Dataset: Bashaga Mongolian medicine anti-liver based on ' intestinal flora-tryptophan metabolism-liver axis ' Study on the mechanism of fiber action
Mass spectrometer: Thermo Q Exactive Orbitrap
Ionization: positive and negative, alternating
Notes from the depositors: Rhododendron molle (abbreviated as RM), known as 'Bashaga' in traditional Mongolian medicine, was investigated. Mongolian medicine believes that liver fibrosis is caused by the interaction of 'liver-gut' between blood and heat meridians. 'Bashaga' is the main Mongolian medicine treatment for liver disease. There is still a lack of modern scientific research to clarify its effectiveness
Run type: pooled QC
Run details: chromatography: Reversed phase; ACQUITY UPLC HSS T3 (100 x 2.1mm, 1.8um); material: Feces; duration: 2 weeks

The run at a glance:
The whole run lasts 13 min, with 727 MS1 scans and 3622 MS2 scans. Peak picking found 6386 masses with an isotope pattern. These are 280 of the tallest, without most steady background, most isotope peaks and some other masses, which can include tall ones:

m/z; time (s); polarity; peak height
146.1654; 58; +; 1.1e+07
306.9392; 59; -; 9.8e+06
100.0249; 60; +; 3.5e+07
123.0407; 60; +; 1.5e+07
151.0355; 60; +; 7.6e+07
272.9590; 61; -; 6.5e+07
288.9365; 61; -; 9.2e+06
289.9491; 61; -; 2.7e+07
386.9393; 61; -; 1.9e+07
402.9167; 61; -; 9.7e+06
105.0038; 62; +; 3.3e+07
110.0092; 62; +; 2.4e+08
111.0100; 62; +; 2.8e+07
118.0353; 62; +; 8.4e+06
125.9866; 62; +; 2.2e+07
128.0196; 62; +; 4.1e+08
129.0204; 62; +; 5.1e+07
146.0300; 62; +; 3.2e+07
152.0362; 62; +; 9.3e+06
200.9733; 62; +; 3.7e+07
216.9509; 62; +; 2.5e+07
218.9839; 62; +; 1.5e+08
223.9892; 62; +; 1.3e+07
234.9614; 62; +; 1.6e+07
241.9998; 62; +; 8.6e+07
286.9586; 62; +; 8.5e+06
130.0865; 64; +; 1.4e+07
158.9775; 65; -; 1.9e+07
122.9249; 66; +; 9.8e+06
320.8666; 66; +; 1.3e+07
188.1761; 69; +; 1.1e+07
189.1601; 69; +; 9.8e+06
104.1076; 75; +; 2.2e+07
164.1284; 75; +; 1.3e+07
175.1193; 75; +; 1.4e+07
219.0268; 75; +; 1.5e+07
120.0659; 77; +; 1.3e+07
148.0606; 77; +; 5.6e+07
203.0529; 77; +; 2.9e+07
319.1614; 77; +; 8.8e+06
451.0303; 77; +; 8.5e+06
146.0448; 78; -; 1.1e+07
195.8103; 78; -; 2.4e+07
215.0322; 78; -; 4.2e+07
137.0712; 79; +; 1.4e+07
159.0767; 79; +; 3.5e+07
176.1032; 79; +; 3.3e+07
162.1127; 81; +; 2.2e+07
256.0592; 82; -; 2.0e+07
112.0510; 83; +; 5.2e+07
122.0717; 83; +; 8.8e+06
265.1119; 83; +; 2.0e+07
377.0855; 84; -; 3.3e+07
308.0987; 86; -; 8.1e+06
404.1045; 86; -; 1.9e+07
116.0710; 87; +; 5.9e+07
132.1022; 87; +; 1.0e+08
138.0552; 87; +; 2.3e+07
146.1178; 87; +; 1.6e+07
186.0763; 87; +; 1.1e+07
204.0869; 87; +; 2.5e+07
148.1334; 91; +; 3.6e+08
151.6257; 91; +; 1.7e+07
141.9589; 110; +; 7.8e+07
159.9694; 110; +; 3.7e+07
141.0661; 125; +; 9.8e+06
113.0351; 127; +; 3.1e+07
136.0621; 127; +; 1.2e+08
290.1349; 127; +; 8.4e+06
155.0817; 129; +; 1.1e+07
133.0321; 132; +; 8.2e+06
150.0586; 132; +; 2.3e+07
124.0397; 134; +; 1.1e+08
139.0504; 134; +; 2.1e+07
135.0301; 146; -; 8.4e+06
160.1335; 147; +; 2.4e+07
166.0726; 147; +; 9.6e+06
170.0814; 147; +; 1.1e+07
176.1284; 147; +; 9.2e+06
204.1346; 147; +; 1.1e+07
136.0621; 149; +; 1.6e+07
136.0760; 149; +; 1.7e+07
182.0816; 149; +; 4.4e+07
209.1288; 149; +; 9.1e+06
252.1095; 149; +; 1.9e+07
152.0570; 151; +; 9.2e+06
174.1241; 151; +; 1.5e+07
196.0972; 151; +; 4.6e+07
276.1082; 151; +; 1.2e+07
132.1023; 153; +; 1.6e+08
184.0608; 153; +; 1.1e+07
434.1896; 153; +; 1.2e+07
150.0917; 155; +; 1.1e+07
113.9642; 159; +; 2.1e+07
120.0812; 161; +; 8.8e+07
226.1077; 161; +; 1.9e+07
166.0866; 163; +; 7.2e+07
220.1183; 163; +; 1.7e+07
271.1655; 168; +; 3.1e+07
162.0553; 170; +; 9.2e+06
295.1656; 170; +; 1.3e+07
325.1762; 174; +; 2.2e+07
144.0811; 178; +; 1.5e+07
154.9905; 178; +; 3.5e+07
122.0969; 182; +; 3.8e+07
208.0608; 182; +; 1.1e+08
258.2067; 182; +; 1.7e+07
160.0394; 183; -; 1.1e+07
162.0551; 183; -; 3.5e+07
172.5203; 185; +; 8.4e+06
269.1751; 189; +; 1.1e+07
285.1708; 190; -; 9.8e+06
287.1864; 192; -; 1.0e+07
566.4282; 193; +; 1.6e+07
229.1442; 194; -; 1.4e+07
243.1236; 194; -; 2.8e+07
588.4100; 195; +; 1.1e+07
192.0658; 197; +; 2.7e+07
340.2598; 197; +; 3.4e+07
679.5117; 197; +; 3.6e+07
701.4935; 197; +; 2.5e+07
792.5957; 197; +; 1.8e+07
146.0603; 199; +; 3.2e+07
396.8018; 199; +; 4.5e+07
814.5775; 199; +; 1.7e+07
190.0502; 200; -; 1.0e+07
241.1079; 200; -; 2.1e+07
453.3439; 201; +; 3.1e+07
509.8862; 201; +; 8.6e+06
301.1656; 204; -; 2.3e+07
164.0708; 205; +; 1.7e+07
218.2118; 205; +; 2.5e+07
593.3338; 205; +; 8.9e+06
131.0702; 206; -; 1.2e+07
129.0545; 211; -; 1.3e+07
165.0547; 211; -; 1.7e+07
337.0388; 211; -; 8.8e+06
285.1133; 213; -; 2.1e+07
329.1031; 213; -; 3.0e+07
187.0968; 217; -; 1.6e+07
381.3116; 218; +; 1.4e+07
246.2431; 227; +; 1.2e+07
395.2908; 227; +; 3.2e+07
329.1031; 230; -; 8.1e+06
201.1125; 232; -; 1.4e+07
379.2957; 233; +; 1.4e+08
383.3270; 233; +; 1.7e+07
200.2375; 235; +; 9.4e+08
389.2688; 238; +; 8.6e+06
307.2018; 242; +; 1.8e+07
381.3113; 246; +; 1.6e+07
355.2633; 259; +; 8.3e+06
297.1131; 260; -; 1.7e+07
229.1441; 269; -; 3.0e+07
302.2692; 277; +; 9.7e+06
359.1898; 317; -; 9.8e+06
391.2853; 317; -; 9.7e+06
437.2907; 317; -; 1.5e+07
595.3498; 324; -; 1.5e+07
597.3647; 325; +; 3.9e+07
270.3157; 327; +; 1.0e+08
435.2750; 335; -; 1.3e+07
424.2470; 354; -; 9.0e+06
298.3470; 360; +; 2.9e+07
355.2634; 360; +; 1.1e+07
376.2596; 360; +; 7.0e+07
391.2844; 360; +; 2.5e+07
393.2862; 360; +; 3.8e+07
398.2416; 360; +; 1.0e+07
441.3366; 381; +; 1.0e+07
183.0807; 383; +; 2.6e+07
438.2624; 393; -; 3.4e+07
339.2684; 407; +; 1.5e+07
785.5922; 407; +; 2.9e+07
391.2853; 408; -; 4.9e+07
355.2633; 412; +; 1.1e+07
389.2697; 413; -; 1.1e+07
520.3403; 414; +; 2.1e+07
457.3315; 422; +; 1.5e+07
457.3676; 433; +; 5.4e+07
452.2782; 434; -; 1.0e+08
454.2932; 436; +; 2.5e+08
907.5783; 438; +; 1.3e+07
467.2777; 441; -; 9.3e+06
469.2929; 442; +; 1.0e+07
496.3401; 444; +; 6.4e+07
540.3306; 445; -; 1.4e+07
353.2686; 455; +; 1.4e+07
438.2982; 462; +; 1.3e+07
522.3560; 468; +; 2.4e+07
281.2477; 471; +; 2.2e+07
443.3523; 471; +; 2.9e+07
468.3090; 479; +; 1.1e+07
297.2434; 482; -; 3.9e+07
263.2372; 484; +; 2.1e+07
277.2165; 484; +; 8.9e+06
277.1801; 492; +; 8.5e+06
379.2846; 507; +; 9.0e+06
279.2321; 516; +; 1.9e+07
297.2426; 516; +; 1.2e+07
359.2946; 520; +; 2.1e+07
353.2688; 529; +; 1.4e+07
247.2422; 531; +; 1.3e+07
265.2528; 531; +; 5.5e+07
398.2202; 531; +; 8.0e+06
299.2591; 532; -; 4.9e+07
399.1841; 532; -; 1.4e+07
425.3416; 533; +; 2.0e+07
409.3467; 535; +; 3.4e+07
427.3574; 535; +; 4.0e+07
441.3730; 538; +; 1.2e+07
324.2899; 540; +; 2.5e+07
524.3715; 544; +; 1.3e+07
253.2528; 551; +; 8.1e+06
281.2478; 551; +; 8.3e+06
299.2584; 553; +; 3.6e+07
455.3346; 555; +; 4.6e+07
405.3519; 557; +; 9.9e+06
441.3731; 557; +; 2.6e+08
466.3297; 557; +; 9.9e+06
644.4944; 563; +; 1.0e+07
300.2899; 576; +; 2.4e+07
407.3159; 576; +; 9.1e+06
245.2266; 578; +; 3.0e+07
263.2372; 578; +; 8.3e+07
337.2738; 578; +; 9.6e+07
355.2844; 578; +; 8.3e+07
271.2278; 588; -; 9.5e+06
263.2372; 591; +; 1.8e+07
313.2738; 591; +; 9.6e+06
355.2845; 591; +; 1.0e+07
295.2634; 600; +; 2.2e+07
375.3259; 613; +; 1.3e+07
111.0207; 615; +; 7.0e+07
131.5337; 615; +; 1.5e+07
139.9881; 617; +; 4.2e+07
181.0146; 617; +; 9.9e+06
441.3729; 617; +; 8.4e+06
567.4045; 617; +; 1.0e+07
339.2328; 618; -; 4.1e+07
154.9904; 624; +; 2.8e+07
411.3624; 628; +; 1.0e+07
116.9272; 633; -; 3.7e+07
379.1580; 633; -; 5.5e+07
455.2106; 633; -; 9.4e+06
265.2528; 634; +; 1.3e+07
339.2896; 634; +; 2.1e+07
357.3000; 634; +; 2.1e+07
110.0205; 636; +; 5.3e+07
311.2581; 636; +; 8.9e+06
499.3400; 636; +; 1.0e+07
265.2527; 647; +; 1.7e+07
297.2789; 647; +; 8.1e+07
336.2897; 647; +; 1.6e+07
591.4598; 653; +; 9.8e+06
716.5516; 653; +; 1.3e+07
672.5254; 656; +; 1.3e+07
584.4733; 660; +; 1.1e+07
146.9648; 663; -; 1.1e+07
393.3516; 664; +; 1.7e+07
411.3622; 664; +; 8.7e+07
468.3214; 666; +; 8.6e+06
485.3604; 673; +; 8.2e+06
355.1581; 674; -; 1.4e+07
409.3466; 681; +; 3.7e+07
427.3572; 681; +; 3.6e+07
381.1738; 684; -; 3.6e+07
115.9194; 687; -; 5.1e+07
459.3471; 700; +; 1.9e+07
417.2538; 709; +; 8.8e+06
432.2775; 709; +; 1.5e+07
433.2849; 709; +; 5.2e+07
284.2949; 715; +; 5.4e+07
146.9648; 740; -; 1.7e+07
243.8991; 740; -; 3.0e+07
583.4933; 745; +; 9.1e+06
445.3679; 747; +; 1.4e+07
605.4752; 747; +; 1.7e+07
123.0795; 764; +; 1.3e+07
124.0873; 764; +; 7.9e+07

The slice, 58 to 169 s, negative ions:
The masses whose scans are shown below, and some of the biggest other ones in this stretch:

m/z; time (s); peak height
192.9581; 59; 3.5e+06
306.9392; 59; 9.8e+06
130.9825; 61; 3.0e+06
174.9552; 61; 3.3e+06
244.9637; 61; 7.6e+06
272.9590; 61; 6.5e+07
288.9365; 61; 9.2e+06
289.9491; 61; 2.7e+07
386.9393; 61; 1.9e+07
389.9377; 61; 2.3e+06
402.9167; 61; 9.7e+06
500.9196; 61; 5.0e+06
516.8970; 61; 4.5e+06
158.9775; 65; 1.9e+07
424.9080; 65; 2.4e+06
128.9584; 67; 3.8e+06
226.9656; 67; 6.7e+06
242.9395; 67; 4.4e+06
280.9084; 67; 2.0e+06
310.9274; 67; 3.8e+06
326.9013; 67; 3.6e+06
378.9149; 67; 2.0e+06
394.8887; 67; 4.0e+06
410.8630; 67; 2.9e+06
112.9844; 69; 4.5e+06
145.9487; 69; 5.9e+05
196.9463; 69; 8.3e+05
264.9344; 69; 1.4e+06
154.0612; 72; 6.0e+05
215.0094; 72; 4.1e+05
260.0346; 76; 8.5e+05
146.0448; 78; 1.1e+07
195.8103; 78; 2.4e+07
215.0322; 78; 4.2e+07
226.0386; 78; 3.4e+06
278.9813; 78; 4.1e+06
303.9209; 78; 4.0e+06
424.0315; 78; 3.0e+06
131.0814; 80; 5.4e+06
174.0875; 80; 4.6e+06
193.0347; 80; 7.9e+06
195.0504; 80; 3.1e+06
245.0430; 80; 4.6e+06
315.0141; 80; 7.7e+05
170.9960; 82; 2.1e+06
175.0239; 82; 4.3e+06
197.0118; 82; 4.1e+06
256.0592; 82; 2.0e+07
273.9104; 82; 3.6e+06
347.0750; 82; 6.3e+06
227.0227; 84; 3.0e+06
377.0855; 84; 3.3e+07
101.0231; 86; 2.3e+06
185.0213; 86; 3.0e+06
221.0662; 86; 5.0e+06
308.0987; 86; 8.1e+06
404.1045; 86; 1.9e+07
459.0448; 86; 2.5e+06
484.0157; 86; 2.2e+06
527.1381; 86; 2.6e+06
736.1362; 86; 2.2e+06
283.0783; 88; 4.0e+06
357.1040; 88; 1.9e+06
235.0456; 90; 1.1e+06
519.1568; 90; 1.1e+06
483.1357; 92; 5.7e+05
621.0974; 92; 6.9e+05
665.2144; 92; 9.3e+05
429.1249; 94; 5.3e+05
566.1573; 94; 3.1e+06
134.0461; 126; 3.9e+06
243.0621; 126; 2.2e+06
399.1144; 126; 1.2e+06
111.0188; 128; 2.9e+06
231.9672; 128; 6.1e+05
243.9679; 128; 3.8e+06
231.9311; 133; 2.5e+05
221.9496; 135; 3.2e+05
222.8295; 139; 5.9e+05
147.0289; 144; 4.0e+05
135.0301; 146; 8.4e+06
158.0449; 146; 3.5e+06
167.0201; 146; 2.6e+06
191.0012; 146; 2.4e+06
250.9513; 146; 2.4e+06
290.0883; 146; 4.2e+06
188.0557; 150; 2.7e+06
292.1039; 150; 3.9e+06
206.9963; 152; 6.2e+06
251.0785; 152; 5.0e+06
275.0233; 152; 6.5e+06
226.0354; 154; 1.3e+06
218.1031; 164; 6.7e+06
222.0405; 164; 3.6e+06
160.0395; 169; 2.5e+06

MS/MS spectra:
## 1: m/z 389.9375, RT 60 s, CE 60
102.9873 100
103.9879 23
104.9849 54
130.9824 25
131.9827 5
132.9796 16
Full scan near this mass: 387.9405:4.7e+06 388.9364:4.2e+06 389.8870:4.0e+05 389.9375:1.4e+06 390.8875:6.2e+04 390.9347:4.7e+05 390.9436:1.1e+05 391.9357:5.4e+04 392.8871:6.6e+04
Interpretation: Likely inorganic or metal-containing ion.

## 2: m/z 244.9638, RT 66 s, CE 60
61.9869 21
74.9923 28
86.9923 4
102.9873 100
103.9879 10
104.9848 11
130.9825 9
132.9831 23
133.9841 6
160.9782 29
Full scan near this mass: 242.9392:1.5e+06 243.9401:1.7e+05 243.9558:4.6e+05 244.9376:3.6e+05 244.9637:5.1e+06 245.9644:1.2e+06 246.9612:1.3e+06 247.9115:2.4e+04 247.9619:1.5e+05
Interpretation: Likely inorganic or metal-containing ion.

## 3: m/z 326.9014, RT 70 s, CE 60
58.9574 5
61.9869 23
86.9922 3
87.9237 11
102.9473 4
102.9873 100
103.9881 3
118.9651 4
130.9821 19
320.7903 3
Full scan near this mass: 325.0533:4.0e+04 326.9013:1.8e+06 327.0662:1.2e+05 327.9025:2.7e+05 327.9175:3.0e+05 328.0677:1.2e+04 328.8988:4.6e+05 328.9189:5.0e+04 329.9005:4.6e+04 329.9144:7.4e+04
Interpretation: Likely inorganic or metal-containing ion.

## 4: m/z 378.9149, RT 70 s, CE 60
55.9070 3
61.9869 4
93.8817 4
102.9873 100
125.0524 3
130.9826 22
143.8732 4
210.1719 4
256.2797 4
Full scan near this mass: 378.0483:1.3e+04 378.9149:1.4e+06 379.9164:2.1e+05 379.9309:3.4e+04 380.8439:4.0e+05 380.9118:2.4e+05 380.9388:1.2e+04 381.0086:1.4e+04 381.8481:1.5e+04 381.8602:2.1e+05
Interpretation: Likely inorganic or metal-containing ion.

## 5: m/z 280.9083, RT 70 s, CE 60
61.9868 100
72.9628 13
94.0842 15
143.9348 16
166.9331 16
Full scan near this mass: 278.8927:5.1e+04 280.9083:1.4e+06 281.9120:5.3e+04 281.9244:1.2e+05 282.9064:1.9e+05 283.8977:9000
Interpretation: Likely inorganic or metal-containing ion.

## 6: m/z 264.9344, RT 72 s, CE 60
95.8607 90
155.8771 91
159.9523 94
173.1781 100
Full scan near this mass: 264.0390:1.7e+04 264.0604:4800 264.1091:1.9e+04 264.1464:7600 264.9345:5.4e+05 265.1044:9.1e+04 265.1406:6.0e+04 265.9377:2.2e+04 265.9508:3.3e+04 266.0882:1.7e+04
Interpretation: Likely inorganic or metal-containing ion.

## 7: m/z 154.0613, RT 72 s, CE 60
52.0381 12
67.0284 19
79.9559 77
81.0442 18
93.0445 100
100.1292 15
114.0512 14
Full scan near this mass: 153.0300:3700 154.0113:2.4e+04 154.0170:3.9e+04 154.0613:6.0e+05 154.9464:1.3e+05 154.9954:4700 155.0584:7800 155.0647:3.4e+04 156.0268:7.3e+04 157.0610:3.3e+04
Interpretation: Ion C6H8N3O2-, likely [M-H]- of C6H9N3O2; structure open. Much of the strong signal is not assigned to this ion.

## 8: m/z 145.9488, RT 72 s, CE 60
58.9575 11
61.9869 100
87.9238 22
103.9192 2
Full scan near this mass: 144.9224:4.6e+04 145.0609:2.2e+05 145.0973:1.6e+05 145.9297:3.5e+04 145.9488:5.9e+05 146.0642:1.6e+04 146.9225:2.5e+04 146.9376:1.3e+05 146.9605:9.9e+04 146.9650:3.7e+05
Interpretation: Likely inorganic or metal-containing ion.

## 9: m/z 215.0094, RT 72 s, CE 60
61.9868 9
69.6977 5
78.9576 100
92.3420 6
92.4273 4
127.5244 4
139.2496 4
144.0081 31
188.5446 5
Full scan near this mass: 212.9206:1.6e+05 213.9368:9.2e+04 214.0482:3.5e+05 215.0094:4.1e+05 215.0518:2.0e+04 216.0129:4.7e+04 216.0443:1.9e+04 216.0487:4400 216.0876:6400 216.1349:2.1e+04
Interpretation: Likely inorganic or metal-containing ion. A better scan would help confirm this.

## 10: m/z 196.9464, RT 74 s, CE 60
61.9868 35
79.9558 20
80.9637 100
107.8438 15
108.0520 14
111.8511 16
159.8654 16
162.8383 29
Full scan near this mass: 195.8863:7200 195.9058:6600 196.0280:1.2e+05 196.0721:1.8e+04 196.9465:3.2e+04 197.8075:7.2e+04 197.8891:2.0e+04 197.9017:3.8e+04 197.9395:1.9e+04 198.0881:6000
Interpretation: Likely inorganic or metal-containing ion.

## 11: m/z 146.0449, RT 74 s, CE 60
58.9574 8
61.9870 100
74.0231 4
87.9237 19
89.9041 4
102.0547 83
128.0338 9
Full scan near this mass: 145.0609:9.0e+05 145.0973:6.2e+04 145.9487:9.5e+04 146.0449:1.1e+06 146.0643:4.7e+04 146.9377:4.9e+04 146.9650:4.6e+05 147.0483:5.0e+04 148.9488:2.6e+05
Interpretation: Best ion formula, uncertain: C5H8NO4-.

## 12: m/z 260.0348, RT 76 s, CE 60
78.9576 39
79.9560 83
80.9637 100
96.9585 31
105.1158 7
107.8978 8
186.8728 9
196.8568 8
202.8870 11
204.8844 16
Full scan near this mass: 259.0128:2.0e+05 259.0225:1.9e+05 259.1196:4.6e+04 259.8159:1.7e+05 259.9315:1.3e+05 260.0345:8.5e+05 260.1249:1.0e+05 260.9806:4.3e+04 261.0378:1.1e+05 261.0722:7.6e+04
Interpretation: Likely inorganic or metal-containing ion.

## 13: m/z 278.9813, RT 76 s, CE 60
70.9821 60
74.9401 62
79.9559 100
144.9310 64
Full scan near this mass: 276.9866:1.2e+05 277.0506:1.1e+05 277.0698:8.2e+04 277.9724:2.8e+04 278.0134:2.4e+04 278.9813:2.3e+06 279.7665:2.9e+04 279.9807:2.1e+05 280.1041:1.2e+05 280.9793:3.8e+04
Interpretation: Likely inorganic or metal-containing ion.

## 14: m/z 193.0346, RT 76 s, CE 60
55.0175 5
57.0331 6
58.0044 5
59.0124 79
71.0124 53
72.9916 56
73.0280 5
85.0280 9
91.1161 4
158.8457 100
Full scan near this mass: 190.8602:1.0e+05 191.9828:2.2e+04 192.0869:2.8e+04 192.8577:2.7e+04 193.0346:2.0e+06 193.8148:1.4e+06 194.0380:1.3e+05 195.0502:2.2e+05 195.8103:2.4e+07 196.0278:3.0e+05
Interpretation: Ion C6H9O7-, likely [M-H]- of C6H10O7; structure open. Much of the strong signal is not assigned to this ion.

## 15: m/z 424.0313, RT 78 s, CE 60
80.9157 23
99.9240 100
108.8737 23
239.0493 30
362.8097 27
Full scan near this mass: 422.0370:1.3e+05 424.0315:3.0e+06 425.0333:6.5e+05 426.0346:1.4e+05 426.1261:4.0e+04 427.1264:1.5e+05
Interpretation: Likely inorganic or metal-containing ion.

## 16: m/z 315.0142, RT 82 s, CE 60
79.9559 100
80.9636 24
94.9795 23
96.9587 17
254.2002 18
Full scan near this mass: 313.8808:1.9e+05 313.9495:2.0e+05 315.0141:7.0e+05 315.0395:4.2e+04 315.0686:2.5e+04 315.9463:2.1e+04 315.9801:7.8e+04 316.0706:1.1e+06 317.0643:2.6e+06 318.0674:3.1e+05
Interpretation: Likely inorganic or metal-containing ion.

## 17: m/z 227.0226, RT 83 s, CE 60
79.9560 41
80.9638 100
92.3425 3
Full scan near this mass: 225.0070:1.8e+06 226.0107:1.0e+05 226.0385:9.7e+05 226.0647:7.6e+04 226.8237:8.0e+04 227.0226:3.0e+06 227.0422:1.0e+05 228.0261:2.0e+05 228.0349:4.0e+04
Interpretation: The ion is C6H11O7S-. A better scan would help confirm this.

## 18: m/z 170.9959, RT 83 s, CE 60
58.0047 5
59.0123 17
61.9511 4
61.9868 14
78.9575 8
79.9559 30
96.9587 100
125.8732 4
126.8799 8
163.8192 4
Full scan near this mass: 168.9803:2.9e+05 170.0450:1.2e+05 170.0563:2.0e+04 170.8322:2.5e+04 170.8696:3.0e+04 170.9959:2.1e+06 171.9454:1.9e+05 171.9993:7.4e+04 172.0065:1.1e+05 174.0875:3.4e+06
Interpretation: Likely inorganic or metal-containing ion.

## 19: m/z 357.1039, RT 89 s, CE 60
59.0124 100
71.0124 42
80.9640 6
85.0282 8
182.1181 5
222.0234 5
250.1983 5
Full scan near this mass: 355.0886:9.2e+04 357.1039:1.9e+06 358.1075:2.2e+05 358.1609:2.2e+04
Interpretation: The ion is C12H21O12-.

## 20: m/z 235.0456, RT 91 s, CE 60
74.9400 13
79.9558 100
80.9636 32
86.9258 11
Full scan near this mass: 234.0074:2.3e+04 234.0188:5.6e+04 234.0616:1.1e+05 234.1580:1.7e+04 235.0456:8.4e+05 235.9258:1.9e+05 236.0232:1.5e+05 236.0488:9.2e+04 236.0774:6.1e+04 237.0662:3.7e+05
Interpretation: Likely inorganic or metal-containing ion.

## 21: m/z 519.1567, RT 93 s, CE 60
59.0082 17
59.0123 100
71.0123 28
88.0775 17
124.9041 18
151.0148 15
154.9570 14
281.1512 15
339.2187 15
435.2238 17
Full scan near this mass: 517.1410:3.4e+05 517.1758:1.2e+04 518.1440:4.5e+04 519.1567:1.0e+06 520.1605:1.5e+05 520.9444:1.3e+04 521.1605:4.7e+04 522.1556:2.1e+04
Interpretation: Best ion formula, uncertain: C18H31O17-. A better scan would help confirm this. Much of the strong signal is not assigned to this ion.

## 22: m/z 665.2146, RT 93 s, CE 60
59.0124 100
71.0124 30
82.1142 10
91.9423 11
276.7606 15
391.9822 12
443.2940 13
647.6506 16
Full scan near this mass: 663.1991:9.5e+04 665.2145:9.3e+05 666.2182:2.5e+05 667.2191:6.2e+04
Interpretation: Best ion formula, uncertain: C24H41O21-. A better scan would help confirm this.

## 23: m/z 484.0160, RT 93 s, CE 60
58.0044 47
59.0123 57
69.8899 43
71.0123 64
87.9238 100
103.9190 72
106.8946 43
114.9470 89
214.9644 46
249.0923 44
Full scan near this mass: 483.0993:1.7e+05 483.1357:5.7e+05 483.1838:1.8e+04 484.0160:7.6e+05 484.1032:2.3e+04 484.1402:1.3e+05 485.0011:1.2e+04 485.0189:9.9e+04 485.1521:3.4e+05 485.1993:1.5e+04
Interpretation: Likely inorganic or metal-containing ion.

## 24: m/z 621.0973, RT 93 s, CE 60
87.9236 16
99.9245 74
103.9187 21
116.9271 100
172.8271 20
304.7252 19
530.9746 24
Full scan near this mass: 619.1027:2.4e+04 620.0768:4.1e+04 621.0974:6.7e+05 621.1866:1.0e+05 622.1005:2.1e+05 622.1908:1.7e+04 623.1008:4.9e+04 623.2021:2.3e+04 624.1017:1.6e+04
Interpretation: Likely inorganic or metal-containing ion.

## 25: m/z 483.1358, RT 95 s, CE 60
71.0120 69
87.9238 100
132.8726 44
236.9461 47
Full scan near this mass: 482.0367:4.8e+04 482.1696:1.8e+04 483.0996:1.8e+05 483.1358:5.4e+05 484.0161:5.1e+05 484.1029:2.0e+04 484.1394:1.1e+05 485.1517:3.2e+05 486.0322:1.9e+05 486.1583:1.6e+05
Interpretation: Best ion formula, uncertain: C18H27O15-. A better scan would help confirm this. Much of the strong signal is not assigned to this ion.

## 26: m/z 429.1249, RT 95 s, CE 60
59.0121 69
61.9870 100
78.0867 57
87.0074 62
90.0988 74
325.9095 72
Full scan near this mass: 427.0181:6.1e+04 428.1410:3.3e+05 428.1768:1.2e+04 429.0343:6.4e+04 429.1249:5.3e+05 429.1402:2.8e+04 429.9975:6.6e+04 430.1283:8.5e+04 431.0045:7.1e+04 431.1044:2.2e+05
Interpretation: Best ion formula, uncertain: C15H25O14-. This ion alone may not settle the call. Much of the strong signal is not assigned to this ion.

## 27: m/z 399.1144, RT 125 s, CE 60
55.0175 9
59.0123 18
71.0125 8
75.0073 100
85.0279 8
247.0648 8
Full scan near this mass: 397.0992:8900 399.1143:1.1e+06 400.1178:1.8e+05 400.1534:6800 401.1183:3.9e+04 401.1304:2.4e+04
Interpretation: The ion is C14H23O13-. A better scan would help confirm this. Much of the strong signal is not assigned to this ion.

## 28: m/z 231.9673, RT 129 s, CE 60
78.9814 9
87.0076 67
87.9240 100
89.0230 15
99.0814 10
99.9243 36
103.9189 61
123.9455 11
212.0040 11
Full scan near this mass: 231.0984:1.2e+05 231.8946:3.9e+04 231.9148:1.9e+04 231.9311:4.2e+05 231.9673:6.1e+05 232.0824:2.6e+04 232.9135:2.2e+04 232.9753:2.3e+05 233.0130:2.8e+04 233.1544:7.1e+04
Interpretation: Likely inorganic or metal-containing ion.

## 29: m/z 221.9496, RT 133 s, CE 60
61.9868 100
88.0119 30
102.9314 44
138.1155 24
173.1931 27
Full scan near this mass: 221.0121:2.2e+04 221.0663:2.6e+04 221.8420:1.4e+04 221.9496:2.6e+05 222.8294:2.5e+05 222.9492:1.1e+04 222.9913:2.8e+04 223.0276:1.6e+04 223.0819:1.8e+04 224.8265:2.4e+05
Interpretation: Likely inorganic or metal-containing ion. A better scan would help confirm this.

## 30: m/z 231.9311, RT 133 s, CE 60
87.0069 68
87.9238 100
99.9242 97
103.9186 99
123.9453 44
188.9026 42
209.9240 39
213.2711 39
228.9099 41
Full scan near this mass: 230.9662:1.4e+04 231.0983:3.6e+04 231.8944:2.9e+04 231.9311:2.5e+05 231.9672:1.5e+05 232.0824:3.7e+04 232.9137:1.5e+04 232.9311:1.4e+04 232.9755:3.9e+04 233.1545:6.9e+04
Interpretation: Likely inorganic or metal-containing ion.

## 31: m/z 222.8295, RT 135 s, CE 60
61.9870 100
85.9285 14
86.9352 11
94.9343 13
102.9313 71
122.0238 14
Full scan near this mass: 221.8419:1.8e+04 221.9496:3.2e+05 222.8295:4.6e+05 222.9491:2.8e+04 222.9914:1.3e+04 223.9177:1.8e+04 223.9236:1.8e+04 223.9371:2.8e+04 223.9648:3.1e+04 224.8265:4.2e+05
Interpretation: Likely inorganic or metal-containing ion. A better scan would help confirm this.

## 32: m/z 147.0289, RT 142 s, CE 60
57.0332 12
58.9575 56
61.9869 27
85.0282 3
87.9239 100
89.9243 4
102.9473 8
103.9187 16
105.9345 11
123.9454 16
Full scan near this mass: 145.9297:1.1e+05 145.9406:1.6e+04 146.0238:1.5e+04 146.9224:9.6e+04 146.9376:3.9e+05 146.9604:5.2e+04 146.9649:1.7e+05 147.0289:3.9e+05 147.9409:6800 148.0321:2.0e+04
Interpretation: Likely inorganic or metal-containing ion. The spectrum may be mixed.

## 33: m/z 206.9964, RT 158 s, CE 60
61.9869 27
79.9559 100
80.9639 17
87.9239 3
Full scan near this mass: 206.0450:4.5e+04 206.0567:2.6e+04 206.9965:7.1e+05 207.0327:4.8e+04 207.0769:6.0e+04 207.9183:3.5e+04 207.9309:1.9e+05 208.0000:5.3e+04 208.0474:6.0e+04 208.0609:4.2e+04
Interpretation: Best ion formula, uncertain: C6H7O6S-.

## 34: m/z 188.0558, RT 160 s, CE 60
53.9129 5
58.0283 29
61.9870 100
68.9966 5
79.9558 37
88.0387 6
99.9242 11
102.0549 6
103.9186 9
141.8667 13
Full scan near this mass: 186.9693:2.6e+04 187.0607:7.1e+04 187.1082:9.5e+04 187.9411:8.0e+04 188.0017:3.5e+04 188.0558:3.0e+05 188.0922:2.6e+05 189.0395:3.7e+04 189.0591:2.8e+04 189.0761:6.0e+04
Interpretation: Best ion formula, uncertain: C7H10NO5-. A better scan would help confirm this. The spectrum may be mixed.

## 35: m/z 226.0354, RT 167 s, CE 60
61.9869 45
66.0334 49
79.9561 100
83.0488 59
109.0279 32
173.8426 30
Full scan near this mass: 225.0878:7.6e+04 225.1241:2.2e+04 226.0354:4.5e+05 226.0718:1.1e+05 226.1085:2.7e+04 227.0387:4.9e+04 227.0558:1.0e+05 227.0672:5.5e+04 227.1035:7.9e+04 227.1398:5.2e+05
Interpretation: Likely inorganic or metal-containing ion. A better scan would help confirm this.

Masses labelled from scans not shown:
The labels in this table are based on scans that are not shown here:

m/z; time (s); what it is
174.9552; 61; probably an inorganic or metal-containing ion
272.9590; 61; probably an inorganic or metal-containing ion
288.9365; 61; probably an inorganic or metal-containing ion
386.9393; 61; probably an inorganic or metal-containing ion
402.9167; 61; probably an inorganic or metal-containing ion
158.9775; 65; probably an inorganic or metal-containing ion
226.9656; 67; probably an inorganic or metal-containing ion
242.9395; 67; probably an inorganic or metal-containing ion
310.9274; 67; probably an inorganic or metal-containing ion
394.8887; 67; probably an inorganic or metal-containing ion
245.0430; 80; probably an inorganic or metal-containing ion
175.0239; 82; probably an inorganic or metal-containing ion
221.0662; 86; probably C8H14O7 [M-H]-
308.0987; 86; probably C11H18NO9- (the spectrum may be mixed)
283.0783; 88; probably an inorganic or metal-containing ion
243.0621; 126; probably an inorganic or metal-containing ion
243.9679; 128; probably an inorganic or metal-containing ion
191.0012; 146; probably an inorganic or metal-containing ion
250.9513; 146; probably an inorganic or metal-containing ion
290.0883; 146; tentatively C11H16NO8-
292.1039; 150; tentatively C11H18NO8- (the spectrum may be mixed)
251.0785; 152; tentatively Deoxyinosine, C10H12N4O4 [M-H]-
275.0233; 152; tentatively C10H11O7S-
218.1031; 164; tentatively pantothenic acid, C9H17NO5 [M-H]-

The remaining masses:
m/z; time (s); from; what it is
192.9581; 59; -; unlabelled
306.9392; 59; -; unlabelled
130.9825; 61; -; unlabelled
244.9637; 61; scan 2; probably an inorganic or metal-containing ion
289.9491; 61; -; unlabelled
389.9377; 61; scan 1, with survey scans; probably an isotope peak of 386.9393
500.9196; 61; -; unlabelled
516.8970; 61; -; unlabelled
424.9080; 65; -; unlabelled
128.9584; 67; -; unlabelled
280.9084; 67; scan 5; probably an inorganic or metal-containing ion
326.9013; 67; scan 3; probably an inorganic or metal-containing ion
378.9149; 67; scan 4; probably an inorganic or metal-containing ion
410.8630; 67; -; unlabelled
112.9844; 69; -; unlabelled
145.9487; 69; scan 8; probably an inorganic or metal-containing ion
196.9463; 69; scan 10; probably an inorganic or metal-containing ion
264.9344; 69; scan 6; probably an inorganic or metal-containing ion
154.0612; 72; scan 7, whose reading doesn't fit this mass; unlabelled
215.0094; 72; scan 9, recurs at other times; probably an inorganic or metal-containing ion (perhaps background, or a peak's tail)
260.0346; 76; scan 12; probably an inorganic or metal-containing ion
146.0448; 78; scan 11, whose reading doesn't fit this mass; unlabelled
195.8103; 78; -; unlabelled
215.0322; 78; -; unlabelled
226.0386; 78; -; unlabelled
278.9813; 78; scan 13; probably an inorganic or metal-containing ion
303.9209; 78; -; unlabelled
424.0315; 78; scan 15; probably an inorganic or metal-containing ion
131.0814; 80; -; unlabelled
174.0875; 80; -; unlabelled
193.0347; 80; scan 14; probably C6H10O7 [M-H]- (the spectrum may be mixed)
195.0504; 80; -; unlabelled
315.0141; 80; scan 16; probably an inorganic or metal-containing ion
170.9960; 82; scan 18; probably an inorganic or metal-containing ion
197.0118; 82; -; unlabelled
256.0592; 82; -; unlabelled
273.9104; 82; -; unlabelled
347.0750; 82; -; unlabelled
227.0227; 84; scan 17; probably C6H11O7S-
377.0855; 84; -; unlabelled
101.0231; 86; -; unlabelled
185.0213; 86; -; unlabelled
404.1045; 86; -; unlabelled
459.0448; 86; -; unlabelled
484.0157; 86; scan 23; probably an inorganic or metal-containing ion
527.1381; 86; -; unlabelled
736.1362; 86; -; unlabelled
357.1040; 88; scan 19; probably C12H21O12-
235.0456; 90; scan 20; probably an inorganic or metal-containing ion
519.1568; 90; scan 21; tentatively C18H31O17- (the spectrum may be mixed)
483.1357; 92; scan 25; tentatively C18H27O15- (the spectrum may be mixed)
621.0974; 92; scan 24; probably an inorganic or metal-containing ion
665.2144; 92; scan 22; tentatively C24H41O21-
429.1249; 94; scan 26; tentatively C15H25O14- (the spectrum may be mixed)
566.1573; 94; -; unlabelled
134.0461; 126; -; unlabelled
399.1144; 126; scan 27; probably C14H23O13- (the spectrum may be mixed)
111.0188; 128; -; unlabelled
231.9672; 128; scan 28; probably an inorganic or metal-containing ion
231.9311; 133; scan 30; probably an inorganic or metal-containing ion
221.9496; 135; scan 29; probably an inorganic or metal-containing ion
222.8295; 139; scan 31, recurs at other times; probably an inorganic or metal-containing ion (perhaps background, or a peak's tail)
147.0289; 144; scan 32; probably an inorganic or metal-containing ion
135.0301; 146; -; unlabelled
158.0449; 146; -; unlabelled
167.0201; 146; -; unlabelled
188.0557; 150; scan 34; tentatively C7H10NO5- (the spectrum may be mixed)
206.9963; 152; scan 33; tentatively C6H7O6S-
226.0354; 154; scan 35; probably an inorganic or metal-containing ion
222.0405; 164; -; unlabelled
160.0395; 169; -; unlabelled